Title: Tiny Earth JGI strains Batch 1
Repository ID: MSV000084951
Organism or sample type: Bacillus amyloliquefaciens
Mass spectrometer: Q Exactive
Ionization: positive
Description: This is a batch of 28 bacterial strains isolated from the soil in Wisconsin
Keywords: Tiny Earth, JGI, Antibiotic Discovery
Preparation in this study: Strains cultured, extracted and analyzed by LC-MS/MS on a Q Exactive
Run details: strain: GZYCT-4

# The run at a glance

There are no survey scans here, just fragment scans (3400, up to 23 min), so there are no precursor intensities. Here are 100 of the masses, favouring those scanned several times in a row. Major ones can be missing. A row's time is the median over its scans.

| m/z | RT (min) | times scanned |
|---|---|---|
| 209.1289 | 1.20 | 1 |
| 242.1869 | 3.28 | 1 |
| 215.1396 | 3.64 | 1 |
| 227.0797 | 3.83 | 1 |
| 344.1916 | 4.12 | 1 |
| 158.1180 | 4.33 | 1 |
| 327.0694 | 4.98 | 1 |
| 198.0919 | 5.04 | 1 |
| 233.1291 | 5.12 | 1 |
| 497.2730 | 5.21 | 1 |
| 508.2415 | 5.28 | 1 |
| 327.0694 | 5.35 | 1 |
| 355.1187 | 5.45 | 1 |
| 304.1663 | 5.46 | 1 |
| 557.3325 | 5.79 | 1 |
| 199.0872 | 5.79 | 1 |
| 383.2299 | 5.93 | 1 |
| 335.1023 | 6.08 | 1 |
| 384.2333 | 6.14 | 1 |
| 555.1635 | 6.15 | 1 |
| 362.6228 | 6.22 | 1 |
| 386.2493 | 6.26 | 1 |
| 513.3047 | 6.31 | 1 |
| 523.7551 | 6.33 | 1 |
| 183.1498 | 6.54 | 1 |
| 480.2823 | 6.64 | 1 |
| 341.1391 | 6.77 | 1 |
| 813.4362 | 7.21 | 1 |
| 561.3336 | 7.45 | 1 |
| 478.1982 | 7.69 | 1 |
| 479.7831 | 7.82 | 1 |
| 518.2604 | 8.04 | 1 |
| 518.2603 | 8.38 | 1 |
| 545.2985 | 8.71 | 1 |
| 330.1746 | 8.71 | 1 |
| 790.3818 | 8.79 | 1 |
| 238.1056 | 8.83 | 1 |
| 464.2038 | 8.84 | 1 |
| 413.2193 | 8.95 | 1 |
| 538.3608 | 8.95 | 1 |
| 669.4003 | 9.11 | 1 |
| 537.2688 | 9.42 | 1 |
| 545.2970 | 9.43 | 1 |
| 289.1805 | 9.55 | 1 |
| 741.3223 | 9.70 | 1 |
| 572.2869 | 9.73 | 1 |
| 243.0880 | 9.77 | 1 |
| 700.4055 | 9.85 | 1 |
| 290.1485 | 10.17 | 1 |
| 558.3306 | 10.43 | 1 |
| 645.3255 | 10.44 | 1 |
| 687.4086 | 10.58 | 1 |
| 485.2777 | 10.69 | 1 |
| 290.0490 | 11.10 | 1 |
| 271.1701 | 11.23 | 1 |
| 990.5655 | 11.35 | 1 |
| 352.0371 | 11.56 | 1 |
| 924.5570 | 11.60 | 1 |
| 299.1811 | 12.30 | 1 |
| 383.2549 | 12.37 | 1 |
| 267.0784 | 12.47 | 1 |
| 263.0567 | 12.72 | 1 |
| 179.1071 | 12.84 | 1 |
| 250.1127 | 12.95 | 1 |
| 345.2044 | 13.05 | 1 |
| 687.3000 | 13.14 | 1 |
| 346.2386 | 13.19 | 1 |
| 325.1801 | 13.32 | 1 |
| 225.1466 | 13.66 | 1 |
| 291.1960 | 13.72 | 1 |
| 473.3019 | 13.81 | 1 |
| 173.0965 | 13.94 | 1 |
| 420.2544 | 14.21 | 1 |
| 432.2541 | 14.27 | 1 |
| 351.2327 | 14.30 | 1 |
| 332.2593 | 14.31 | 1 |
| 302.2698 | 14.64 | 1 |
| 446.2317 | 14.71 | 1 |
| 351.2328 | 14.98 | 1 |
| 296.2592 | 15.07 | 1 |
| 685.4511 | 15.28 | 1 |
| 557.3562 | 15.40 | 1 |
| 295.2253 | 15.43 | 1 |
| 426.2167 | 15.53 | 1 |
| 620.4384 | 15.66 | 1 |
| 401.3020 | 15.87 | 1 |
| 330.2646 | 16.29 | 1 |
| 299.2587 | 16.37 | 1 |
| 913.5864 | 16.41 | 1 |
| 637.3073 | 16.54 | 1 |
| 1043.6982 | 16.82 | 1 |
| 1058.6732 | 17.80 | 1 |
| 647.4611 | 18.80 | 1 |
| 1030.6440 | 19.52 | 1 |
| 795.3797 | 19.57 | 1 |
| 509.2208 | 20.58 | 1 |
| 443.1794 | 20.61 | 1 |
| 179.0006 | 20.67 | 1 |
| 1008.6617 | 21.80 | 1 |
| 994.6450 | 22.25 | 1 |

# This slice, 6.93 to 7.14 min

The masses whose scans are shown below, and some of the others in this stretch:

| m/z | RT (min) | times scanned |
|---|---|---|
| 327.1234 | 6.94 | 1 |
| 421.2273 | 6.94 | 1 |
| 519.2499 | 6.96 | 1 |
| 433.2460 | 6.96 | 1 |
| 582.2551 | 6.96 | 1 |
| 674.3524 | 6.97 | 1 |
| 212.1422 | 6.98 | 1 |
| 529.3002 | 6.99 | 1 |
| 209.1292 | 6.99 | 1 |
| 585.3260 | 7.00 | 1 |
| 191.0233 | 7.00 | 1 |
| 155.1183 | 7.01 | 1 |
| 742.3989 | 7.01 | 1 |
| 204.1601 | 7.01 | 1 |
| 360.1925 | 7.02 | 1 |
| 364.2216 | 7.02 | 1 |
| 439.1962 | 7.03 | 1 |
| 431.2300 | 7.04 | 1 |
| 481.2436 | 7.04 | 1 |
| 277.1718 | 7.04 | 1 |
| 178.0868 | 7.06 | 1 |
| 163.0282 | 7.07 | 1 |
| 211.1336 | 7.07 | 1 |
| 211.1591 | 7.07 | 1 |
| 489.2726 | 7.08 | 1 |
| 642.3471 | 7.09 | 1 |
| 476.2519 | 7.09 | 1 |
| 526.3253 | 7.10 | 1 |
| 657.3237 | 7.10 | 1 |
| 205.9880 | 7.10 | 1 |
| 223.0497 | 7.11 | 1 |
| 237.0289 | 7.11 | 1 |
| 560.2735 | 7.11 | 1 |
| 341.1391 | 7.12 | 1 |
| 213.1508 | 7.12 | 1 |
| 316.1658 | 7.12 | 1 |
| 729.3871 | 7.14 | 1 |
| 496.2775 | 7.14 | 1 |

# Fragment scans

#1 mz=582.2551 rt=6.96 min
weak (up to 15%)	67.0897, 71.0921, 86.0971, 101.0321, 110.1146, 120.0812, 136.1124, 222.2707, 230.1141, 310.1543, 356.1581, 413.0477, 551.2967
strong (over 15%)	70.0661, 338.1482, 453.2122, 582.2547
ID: Ion formula probably C27H37N5NaO8+. Estimated probability 0.65.
Fragment ions:
- 582.2547 = precursor
- 453.2122 = C22H30N4NaO5+
- 356.1581 = C14H22N5O6+
- 310.1543 = C16H21N3NaO2+
- 230.1141 = C9H16N3O4+
- 136.1124 = C9H14N+
- 120.0812 = C8H10N+
- 86.0971 = C5H12N+
- 70.0661 = C4H8N+

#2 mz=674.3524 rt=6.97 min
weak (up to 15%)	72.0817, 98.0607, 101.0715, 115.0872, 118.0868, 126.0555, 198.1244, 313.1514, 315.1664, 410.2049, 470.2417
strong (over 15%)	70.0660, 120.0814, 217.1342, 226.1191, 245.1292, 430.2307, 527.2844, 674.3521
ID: [M+H]+ of C32H47N7O9; a weak lead is CC(C)C(NC(=O)C(CO)NC(=O)C(CCC(N)=O)NC(=O)C1CCCN1C(=O)C1CCCN1C(=O)C(N)Cc1ccccc1)C(=O)O or something close to it. Estimated probability 0.69. Class: Polypeptides.
Fragment ions:
- 674.3521 = precursor
- 527.2844 = C23H39N6O8+
- 430.2307 = C18H32N5O7+
- 245.1292 = C14H17N2O2+
- 226.1191 = C10H16N3O3+
- 217.1342 = C13H17N2O+
- 198.1244 = C9H16N3O2+
- 126.0555 = C6H8NO2+
- 120.0814 = C8H10N+
- 115.0872 = C5H11N2O+
- 70.0660 = C4H8N+

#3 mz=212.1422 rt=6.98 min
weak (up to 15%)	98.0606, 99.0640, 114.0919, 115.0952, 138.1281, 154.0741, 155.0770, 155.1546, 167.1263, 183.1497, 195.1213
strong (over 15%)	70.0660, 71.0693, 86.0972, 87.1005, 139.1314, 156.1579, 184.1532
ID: Small ions: 138.1281 C9H16N+, 86.0972 C5H12N+. Commonly read as 86.0972 (leucine or isoleucine immonium), though other structures fit.

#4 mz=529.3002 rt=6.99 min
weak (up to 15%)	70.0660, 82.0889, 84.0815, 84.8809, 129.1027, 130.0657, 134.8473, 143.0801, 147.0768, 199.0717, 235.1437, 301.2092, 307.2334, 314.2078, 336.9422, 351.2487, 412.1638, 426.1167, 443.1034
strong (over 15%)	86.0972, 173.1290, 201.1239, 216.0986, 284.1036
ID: Ion formula probably C26H42N4NaO6+. Another ion of the same compound would help confirm this. Estimated probability 0.80.
Fragment ions:
- 284.1036 = C15H14N3O3+
- 216.0986 = C8H14N3O4+
- 201.1239 = C9H17N2O3+
- 199.0717 = C8H11N2O4+
- 173.1290 = C8H17N2O2+
- 147.0768 = C5H11N2O3+
- 130.0657 = C9H8N+
- 86.0972 = C5H12N+
- 70.0660 = C4H8N+

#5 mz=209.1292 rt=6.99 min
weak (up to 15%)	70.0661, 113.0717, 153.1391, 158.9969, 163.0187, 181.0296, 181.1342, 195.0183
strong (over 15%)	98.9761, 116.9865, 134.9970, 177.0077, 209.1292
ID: Ion formula probably C11H17N2O2+. The call may need more than this one scan. Much of the strong signal is not assigned to this ion.

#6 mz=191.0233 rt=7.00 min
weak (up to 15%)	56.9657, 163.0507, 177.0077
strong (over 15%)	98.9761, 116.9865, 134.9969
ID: Likely calcium adduct ion: CaC5H11O5+. Estimated probability 0.88.

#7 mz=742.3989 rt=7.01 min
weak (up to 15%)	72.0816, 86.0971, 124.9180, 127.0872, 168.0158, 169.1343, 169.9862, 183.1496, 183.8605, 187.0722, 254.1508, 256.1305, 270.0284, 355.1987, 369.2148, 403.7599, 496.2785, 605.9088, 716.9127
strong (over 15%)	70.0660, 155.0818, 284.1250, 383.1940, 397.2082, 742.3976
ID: [M+H]+ of C33H55N7O12; a weak lead is CCC(C)C(NC(=O)C(CCC(=O)O)NC(=O)CNC(=O)C1CCCN1C(=O)C(N)C(C)C)C(=O)NC(C(=O)NC(CCC(=O)O)C(=O)O)C(C)C or something close to it. Estimated probability 0.51.
Ranked candidates for C33H55N7O12 [M+H]+:
- CCC(C)C(NC(=O)C(CCC(=O)O)NC(=O)CNC(=O)C1CCCN1C(=O)C(N)C(C)C)C(=O)NC(C(=O)NC(CCC(=O)O)C(=O)O)C(C)C (0.34)
- not listed (0.66)
Fragment ions:
- 742.3976 = precursor
- 397.2082 = C17H33O10+
- 383.1940 = C17H27N4O6+
- 369.2148 = C17H29N4O5+
- 284.1250 = C12H18N3O5+
- 256.1305 = C11H18N3O4+
- 254.1508 = C12H20N3O3+
- 187.0722 = C7H11N2O4+
- 183.1496 = C10H19N2O+
- 169.1343 = C9H17N2O+
- 155.0818 = C7H11N2O2+
- 127.0872 = C6H11N2O+
- 86.0971 = C5H12N+
- 72.0816 = C4H10N+
- 70.0660 = C4H8N+

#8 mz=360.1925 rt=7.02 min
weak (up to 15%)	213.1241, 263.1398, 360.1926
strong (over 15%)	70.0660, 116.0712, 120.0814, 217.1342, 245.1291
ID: Likely Phe-Pro-Pro, NC(Cc1ccccc1)C(=O)N1CCCC1C(=O)N1CCCC1C(=O)O or a close isomer (C19H25N3O4, [M+H]+). Estimated probability 0.73. Class: Polypeptides.
Fragment ions:
- 360.1926 = precursor
- 263.1398 = C14H19N2O3+
- 245.1291 = C14H17N2O2+
- 217.1342 = C13H17N2O+
- 120.0814 = C8H10N+
- 116.0712 = C5H10NO2+
- 70.0660 = C4H8N+

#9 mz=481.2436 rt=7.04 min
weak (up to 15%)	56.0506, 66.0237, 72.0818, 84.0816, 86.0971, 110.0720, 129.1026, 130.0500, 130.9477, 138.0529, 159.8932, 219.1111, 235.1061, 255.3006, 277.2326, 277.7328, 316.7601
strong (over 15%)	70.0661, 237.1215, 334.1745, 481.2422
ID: Likely formula C24H34N4O5 ([M+Na]+, ion C24H34N4NaO5+). Estimated probability 0.90. Class: Polypeptides.
Ranked candidates for C24H34N4O5 [M+Na]+:
- CC(C)C(N)C(=O)N1CCCC1C(=O)N1CCCC1C(=O)NC(Cc1ccccc1)C(=O)O (in silico) (0.22)
- not listed (0.78)
Fragment ions:
- 481.2422 = precursor
- 334.1745 = C15H25N3NaO4+
- 237.1215 = C10H18N2NaO3+
- 235.1061 = C10H16N2NaO3+
- 219.1111 = C10H16N2NaO2+
- 138.0529 = C5H9NNaO2+
- 130.0500 = C5H8NO3+
- 129.1026 = C6H13N2O+
- 110.0720 = C5H8N3+
- 86.0971 = C5H12N+
- 84.0816 = C5H10N+
- 72.0818 = C4H10N+
- 70.0661 = C4H8N+
- 56.0506 = C3H6N+

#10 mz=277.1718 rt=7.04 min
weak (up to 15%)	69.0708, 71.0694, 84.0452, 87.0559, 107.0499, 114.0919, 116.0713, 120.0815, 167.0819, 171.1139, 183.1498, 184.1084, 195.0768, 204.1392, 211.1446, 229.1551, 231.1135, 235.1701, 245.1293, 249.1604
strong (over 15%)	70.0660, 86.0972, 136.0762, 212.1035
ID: Small ions: 120.0815 C8H10N+, 87.0559 C3H7N2O+, 86.0972 C5H12N+. Commonly read as 86.0972 (leucine or isoleucine immonium), though other structures fit.

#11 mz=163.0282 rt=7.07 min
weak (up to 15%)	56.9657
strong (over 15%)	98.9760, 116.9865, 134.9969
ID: Likely inorganic or metal-containing ion. Estimated probability 0.80.

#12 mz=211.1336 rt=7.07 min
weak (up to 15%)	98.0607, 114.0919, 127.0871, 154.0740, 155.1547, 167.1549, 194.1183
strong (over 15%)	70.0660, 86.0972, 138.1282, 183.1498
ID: Small ions: 138.1282 C9H16N+, 86.0972 C5H12N+. Commonly read as 86.0972 (leucine or isoleucine immonium), though other structures fit.

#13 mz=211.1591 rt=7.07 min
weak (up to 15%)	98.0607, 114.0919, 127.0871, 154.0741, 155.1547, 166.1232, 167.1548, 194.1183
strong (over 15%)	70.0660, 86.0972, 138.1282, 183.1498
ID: No confident match or formula.

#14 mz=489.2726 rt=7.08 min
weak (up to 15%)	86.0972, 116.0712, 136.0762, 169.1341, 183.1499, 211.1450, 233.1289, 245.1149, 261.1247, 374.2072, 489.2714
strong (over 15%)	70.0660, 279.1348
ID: [M+H]+ of C25H36N4O6; a weak lead is CC(C)CC(N)C(=O)N1CCCC1C(=O)NC(Cc1ccc(O)cc1)C(=O)N1CCCC1C(=O)O or something close to it. Estimated probability 0.64. Class: Polypeptides.
Fragment ions:
- 489.2714 = precursor
- 279.1348 = C14H19N2O4+
- 245.1149 = C10H17N2O5+
- 233.1289 = C13H17N2O2+
- 211.1450 = C11H19N2O2+
- 183.1499 = C10H19N2O+
- 136.0762 = C8H10NO+
- 86.0972 = C5H12N+
- 70.0660 = C4H8N+

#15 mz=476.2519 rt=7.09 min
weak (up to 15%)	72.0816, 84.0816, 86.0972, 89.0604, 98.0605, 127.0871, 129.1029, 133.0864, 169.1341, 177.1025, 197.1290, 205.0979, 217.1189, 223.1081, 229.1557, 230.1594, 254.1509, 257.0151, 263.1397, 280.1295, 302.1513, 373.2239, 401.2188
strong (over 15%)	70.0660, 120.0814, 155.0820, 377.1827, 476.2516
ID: [M+H]+ of C23H33N5O6; a weak lead is CC(C)C(N)C(=O)N1CCCC1C(=O)NCC(=O)NC(Cc1ccccc1)C(=O)NCC(=O)O or something close to it. Estimated probability 0.67. Class: Polypeptides.
Fragment ions:
- 476.2516 = precursor
- 377.1827 = C18H25N4O5+
- 373.2239 = C20H29N4O3+
- 302.1513 = C16H20N3O3+
- 263.1397 = C14H19N2O3+
- 254.1509 = C12H20N3O3+
- 223.1081 = C11H15N2O3+
- 205.0979 = C11H13N2O2+
- 197.1290 = C10H17N2O2+
- 177.1025 = C10H13N2O+
- 169.1341 = C9H17N2O+
- 155.0820 = C7H11N2O2+
- 127.0871 = C6H11N2O+
- 120.0814 = C8H10N+
- 86.0972 = C5H12N+
- 72.0816 = C4H10N+
- 70.0660 = C4H8N+

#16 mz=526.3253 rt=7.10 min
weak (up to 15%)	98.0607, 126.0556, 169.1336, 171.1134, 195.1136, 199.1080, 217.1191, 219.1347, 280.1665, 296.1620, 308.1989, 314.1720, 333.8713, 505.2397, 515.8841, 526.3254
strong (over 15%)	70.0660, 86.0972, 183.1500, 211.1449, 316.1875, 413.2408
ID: Likely formula C25H43N5O7 ([M+H]+, ion C25H44N5O7+). Estimated probability 1.00. Class: Polypeptides.
Ranked candidates for C25H43N5O7 [M+H]+:
- CCC(C)C(N)C(=O)N1CCCC1C(=O)N1CCCC1C(=O)NC(C(=O)NC(C(=O)O)C(C)C)C(C)O (in silico) (0.07)
- CC(C)CC(N)C(=O)N1CCCC1C(=O)N1CCCC1C(=O)NC(C(=O)NC(C(=O)O)C(C)C)C(C)O (in silico) (0.05)
- not listed (0.88)
Fragment ions:
- 526.3254 = precursor
- 413.2408 = C19H33N4O6+
- 316.1875 = C14H26N3O5+
- 314.1720 = C14H24N3O5+
- 219.1347 = C9H19N2O4+
- 217.1191 = C9H17N2O4+
- 211.1449 = C11H19N2O2+
- 199.1080 = C9H15N2O3+
- 183.1500 = C10H19N2O+
- 171.1134 = C8H15N2O2+
- 126.0556 = C6H8NO2+
- 98.0607 = C5H8NO+
- 86.0972 = C5H12N+
- 70.0660 = C4H8N+

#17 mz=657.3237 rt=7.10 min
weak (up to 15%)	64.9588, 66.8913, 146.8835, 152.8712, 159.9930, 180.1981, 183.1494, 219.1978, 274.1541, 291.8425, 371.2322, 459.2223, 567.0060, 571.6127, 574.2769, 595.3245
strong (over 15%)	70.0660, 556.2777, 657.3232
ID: Likely formula C30H46N6O9 ([M+Na]+, ion C30H46N6NaO9+). Estimated probability 0.84. Class: Polypeptides.
Fragment ions:
- 657.3232 = precursor
- 595.3245 = C29H44N6NaO6+
- 371.2322 = C20H32N2NaO3+
- 274.1541 = C13H21N3NaO2+
- 183.1494 = C10H19N2O+
- 70.0660 = C4H8N+

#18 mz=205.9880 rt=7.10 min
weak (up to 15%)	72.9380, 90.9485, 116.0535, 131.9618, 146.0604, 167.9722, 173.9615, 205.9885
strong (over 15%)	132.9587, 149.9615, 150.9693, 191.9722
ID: Likely inorganic or metal-containing ion. Estimated probability 0.80.

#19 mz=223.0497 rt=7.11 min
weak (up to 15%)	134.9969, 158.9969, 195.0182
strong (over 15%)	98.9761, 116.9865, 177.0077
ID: Likely calcium adduct ion: CaC6H15O6+. Estimated probability 0.97.

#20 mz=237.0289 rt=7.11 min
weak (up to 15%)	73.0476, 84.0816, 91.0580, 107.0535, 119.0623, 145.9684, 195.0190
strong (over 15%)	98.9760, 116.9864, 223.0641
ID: Likely siloxane background ion. Estimated probability 0.95.

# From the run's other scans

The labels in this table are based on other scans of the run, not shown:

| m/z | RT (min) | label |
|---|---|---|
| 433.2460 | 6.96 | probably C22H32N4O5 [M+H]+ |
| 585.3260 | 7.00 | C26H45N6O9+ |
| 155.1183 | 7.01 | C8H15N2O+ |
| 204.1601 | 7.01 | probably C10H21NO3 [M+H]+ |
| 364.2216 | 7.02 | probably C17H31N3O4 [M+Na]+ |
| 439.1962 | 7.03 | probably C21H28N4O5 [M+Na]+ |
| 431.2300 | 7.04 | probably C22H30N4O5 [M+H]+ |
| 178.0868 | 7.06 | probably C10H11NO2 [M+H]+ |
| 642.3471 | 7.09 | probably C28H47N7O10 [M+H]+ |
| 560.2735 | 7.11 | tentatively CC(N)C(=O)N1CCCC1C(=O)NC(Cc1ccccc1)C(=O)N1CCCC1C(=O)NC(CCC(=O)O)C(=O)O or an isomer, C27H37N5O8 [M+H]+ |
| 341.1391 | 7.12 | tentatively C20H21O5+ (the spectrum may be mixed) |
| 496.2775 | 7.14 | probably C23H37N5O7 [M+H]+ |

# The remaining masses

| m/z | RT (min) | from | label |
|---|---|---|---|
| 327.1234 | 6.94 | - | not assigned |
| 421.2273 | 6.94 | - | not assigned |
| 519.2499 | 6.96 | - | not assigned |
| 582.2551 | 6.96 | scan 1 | tentatively C27H37N5NaO8+ |
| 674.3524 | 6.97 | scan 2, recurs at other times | tentatively CC(C)C(NC(=O)C(CO)NC(=O)C(CCC(N)=O)NC(=O)C1CCCN1C(=O)C1CCCN1C(=O)C(N)Cc1ccccc1)C(=O)O or an isomer, C32H47N7O9 [M+H]+ (perhaps background, or a peak's tail) |
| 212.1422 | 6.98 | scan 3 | not assigned |
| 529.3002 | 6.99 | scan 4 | tentatively C26H42N4NaO6+ |
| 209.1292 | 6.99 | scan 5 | tentatively C11H17N2O2+ (the spectrum may be mixed) |
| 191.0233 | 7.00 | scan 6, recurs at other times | probably a calcium adduct ion (perhaps background, or a peak's tail) |
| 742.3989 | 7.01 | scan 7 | tentatively CCC(C)C(NC(=O)C(CCC(=O)O)NC(=O)CNC(=O)C1CCCN1C(=O)C(N)C(C)C)C(=O)NC(C(=O)NC(CCC(=O)O)C(=O)O)C(C)C or an isomer, C33H55N7O12 [M+H]+ |
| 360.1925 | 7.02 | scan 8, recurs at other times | likely Phe-Pro-Pro or an isomer, C19H25N3O4 [M+H]+ (perhaps background, or a peak's tail) |
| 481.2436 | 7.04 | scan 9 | probably C24H34N4O5 [M+Na]+ |
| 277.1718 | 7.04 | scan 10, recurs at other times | not assigned (perhaps background, or a peak's tail) |
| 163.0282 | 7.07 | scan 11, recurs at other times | probably an inorganic or metal-containing ion (perhaps background, or a peak's tail) |
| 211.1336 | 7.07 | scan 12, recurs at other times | not assigned (perhaps background, or a peak's tail) |
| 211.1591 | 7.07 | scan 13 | not assigned |
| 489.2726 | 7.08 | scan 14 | tentatively CC(C)CC(N)C(=O)N1CCCC1C(=O)NC(Cc1ccc(O)cc1)C(=O)N1CCCC1C(=O)O or an isomer, C25H36N4O6 [M+H]+ |
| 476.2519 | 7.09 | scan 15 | tentatively CC(C)C(N)C(=O)N1CCCC1C(=O)NCC(=O)NC(Cc1ccccc1)C(=O)NCC(=O)O or an isomer, C23H33N5O6 [M+H]+ |
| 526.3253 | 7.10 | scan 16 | probably C25H43N5O7 [M+H]+ |
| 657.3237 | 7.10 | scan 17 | probably C30H46N6O9 [M+Na]+ |
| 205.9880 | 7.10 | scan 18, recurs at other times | probably an inorganic or metal-containing ion (perhaps background, or a peak's tail) |
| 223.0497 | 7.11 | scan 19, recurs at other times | probably a calcium adduct ion (perhaps background, or a peak's tail) |
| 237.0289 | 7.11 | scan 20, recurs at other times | probably a siloxane background ion (perhaps background, or a peak's tail) |
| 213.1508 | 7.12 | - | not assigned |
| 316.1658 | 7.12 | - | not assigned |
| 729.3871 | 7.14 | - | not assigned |